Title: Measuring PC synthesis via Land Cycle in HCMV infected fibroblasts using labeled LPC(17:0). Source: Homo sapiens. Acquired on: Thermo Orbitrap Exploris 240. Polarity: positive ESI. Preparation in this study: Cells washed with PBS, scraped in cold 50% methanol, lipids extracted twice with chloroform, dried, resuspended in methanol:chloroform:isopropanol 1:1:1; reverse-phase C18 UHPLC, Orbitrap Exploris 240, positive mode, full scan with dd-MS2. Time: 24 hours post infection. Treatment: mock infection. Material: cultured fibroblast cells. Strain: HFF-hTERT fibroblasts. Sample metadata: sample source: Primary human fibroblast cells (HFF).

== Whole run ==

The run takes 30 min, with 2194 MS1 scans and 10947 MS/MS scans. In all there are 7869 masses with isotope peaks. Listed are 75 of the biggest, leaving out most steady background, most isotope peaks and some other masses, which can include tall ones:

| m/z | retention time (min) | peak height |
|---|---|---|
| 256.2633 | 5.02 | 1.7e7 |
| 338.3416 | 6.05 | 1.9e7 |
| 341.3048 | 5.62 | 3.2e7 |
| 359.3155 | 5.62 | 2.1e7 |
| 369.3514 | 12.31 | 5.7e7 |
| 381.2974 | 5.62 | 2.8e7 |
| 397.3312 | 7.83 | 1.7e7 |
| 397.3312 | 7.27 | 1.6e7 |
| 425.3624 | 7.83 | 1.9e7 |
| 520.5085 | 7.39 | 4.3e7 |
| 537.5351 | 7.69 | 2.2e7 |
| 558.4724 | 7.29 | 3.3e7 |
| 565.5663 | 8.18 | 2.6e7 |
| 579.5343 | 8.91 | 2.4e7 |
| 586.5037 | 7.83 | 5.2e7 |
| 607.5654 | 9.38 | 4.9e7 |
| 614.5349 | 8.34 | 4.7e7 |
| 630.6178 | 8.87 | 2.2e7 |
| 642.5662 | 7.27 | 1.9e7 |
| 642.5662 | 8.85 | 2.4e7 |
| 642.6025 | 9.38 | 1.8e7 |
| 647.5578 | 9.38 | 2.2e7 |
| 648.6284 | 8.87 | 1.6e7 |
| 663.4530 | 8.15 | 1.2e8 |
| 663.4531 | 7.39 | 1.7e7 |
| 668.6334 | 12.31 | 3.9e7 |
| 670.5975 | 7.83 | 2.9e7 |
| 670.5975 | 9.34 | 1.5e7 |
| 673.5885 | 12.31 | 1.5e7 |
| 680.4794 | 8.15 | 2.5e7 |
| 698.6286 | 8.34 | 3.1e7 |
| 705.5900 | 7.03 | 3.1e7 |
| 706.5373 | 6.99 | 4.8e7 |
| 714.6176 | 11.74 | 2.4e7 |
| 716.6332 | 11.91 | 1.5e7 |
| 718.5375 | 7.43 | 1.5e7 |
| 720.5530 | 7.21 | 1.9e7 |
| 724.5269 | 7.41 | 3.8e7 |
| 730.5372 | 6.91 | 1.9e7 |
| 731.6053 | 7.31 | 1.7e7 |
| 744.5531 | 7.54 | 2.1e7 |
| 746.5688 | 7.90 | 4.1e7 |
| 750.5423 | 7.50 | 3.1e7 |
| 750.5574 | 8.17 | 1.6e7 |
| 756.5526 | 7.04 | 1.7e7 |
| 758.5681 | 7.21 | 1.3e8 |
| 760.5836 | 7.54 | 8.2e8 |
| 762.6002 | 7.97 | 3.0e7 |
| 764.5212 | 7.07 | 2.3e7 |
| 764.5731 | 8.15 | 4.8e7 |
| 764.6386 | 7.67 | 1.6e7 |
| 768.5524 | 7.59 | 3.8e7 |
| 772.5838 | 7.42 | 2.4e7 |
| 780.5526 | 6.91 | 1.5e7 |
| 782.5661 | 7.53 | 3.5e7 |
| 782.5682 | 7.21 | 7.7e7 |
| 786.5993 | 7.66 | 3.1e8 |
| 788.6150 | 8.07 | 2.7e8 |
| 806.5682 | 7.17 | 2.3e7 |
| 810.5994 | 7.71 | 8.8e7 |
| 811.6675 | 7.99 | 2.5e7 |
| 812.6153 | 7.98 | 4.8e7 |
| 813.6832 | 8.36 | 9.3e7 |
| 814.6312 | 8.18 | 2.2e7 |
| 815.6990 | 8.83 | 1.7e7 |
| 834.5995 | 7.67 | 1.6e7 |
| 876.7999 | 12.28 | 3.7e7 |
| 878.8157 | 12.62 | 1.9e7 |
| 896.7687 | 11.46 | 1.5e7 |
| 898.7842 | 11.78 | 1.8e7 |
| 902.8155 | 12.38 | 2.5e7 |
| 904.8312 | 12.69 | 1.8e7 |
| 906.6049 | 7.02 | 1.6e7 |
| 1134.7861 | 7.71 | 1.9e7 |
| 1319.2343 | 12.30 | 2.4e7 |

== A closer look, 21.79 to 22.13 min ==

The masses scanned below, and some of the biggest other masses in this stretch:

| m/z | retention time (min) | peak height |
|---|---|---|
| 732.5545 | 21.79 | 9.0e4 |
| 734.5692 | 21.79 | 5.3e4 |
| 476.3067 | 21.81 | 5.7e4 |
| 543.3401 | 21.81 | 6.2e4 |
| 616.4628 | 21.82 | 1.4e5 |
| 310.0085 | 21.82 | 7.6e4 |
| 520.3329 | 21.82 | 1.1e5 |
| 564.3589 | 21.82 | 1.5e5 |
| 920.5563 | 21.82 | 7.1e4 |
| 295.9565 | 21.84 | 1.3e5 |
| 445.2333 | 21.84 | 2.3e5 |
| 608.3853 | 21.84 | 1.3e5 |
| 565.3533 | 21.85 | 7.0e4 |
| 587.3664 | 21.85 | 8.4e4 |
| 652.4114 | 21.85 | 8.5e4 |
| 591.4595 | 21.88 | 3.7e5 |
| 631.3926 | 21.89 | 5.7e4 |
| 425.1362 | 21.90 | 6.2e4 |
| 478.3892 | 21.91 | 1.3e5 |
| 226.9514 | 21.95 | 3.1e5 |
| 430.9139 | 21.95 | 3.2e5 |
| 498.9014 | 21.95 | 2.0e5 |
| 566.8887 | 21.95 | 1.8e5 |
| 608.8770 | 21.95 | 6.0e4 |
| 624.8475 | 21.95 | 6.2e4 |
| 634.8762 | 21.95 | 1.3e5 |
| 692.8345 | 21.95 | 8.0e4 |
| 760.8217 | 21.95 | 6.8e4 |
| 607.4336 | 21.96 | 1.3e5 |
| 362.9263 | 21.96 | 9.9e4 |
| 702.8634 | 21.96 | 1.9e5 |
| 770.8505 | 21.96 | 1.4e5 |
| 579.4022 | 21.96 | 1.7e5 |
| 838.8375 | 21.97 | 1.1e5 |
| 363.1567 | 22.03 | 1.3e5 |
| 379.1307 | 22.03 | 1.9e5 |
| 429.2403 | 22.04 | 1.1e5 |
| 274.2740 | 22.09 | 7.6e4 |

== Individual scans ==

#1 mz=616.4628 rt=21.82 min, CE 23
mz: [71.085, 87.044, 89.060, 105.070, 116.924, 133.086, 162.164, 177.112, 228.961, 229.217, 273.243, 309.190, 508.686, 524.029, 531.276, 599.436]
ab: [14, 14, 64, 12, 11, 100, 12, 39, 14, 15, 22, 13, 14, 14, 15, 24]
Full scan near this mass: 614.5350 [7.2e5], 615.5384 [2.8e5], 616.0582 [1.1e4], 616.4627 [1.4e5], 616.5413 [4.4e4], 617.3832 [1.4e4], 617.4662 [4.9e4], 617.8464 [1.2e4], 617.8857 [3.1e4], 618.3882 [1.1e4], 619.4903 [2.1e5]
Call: Tentatively CCCCCCCCCCOCCOCCOCCOCCOCCOCCOCCOCCOCCOCCO or a related isomer (C30H62O11, [M+NH4]+).
Peak formulas, by exact mass:
71.085 = C5H11+
87.044 = C4H7O2+
89.060 = C4H9O2+
105.070 = C8H9+
133.086 = C6H13O3+
177.112 = C8H17O4+
229.217 = C14H29O2+
273.243 = C16H33O3+
599.436 = C30H63O11+ (NH3 lost)
Possible structures for C30H62O11 [M+NH4]+ (probability):
CCCCCCCCCCOCCOCCOCCOCCOCCOCCOCCOCCOCCOCCO: 41%
CCCCCCCCCCC(O)COCCOCCOCCOCCOCCOCCOCCOCCOCCO: 5%
none of these: 54%

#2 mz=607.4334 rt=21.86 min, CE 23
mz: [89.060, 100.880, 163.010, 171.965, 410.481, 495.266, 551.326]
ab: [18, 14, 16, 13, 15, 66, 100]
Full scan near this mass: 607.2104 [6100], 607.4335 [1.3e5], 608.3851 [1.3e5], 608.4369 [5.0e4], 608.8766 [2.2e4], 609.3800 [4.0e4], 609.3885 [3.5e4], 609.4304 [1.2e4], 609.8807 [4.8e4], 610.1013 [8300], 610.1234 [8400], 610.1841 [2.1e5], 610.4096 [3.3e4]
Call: Composition C34H64KO6+; not identified further. Another ion of the same compound would help confirm this. Much of the strong signal is not assigned to this ion.

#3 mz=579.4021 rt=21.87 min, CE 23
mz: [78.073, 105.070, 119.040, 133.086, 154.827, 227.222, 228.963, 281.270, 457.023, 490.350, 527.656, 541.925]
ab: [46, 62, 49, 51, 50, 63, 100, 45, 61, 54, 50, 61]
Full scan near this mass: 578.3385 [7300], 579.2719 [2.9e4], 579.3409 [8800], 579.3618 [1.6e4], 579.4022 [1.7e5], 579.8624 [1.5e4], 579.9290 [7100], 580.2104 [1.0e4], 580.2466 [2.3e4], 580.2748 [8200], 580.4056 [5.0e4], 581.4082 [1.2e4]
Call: Tentative composition C32H60KO6+. Another ion of the same compound would help confirm this.

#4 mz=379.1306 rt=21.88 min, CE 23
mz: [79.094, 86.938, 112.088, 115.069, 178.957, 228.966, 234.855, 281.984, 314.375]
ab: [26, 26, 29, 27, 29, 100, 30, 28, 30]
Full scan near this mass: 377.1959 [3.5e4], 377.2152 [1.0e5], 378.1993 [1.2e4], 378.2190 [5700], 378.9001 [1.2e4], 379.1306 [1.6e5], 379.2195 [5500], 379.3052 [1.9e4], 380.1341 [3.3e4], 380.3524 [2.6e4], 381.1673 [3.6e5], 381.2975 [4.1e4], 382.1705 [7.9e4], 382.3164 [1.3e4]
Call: Tentative composition C21H24KO4+. Another ion of the same compound would help confirm this. Much of the strong signal is not assigned to this ion.

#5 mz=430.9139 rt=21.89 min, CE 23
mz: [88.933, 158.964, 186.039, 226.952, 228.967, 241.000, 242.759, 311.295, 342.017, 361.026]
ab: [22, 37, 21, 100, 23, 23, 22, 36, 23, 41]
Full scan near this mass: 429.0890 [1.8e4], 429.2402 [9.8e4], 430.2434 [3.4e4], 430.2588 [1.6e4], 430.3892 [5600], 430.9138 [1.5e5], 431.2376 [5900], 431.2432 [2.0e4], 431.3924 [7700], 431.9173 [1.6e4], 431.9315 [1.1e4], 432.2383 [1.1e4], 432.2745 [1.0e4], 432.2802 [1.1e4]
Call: Likely salt cluster ion. This scan alone may not settle the call.

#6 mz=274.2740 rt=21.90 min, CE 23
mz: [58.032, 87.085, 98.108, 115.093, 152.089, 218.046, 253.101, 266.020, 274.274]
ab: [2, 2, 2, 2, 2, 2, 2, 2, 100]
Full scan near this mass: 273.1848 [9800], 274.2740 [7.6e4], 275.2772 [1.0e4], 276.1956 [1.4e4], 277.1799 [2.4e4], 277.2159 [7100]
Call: Tentative composition C16H36NO2+.

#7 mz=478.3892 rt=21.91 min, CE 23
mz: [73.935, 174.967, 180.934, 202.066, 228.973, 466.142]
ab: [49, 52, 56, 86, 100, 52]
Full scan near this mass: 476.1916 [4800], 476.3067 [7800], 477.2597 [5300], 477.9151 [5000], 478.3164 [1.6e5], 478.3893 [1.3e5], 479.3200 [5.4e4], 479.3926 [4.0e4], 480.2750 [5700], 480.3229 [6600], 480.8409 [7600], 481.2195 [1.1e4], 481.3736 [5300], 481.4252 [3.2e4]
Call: Tentative composition C29H52NO4+. This scan alone may not settle the call. Much of the strong signal is not assigned to this ion. The spectrum may be mixed.

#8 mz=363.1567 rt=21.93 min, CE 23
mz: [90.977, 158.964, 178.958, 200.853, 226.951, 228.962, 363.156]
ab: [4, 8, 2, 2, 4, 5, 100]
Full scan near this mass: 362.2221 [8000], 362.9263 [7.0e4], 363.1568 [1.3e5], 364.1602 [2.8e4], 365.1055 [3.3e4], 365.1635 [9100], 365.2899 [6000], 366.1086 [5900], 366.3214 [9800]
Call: Tentative composition C21H24NaO4+. Another ion of the same compound would help confirm this.

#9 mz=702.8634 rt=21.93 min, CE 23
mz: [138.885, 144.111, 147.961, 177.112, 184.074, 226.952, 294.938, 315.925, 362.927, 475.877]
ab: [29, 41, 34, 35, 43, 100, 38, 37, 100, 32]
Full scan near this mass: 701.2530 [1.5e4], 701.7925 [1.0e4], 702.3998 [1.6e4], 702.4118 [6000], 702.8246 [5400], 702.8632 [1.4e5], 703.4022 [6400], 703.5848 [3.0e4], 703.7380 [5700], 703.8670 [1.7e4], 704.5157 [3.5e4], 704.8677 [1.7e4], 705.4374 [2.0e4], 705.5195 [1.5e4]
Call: Likely salt cluster ion. This scan alone may not settle the call.

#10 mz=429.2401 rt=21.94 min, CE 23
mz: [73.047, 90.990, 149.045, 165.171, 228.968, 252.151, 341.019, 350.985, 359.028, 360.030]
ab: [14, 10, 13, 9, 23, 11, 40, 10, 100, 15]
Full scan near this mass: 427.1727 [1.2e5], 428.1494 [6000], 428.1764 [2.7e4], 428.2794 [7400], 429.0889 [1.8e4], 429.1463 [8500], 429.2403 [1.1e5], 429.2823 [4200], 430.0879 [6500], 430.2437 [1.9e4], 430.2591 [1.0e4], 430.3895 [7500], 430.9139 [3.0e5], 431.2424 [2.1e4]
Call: Likely siloxane background ion.

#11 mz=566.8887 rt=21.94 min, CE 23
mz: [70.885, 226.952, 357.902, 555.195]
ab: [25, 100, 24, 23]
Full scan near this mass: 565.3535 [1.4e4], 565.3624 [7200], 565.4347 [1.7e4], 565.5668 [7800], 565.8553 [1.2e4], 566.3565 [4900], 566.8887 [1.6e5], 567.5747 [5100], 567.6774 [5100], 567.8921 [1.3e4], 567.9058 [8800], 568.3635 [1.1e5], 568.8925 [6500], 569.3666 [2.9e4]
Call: Likely salt cluster ion.

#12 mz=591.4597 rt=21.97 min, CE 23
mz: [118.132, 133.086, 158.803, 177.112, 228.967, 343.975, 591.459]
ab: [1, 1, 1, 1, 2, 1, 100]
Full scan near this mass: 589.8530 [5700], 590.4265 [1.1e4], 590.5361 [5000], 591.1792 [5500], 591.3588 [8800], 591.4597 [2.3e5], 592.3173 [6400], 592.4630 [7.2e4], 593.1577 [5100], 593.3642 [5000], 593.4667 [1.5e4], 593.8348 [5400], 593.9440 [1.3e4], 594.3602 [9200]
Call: Composition C34H64NaO6+; not identified further. Another ion of the same compound would help confirm this.

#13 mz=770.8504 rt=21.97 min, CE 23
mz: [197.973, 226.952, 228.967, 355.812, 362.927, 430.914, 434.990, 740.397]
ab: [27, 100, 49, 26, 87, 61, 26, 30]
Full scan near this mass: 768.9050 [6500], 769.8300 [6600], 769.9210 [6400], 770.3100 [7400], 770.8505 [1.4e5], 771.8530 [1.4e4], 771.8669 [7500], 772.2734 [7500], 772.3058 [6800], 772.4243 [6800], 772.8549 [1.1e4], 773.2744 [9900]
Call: Likely salt cluster ion.

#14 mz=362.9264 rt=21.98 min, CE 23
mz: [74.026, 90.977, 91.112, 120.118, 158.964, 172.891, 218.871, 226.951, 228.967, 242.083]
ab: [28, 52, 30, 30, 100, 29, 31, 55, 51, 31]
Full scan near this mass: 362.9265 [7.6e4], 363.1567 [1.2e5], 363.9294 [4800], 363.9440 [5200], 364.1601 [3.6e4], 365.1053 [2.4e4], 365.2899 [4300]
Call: Likely salt cluster ion. The spectrum may be mixed.

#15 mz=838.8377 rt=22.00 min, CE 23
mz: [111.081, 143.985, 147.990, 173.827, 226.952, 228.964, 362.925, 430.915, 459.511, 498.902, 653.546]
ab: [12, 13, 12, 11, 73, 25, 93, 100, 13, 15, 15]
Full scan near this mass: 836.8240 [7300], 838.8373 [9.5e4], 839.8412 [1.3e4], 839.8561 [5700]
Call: Likely salt cluster ion.

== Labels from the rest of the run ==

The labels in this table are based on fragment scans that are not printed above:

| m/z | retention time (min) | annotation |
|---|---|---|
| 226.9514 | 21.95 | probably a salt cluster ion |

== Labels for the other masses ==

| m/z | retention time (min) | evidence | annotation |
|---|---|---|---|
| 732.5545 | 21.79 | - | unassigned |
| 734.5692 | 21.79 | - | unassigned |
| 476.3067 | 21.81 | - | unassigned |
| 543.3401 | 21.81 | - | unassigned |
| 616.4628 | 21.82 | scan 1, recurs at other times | tentatively CCCCCCCCCCOCCOCCOCCOCCOCCOCCOCCOCCOCCOCCO or an isomer, C30H62O11 [M+NH4]+, usually a lab contaminant (perhaps background, or a peak's tail) |
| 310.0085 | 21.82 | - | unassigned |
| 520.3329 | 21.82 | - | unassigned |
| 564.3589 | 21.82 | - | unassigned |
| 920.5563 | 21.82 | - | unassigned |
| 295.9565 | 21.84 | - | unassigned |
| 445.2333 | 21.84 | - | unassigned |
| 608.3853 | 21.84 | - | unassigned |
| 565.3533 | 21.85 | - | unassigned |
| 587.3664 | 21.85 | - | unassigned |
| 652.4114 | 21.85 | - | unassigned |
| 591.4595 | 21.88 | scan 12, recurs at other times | probably C34H64NaO6+ (perhaps background, or a peak's tail) |
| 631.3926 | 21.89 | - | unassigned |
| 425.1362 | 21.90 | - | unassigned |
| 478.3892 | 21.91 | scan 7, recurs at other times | tentatively C29H52NO4+ (the spectrum may be mixed) (perhaps background, or a peak's tail) |
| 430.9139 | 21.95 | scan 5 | probably a salt cluster ion |
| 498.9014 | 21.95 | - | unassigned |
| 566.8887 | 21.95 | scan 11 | probably a salt cluster ion |
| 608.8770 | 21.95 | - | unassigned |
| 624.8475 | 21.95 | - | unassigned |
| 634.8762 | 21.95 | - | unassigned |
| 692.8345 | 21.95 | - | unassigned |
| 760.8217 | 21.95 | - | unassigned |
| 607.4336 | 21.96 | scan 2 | probably C34H64KO6+ (the spectrum may be mixed) |
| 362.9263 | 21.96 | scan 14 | probably a salt cluster ion |
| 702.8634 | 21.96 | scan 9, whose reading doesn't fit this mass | unassigned |
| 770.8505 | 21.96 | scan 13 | probably a salt cluster ion |
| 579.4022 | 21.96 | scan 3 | tentatively C32H60KO6+ |
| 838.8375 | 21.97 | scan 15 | probably a salt cluster ion |
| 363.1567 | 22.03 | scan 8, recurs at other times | tentatively C21H24NaO4+ (perhaps background, or a peak's tail) |
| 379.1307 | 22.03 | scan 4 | tentatively C21H24KO4+ (the spectrum may be mixed) |
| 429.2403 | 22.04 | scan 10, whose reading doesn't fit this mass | unassigned |
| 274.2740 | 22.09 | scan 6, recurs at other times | tentatively C16H36NO2+ (perhaps background, or a peak's tail) |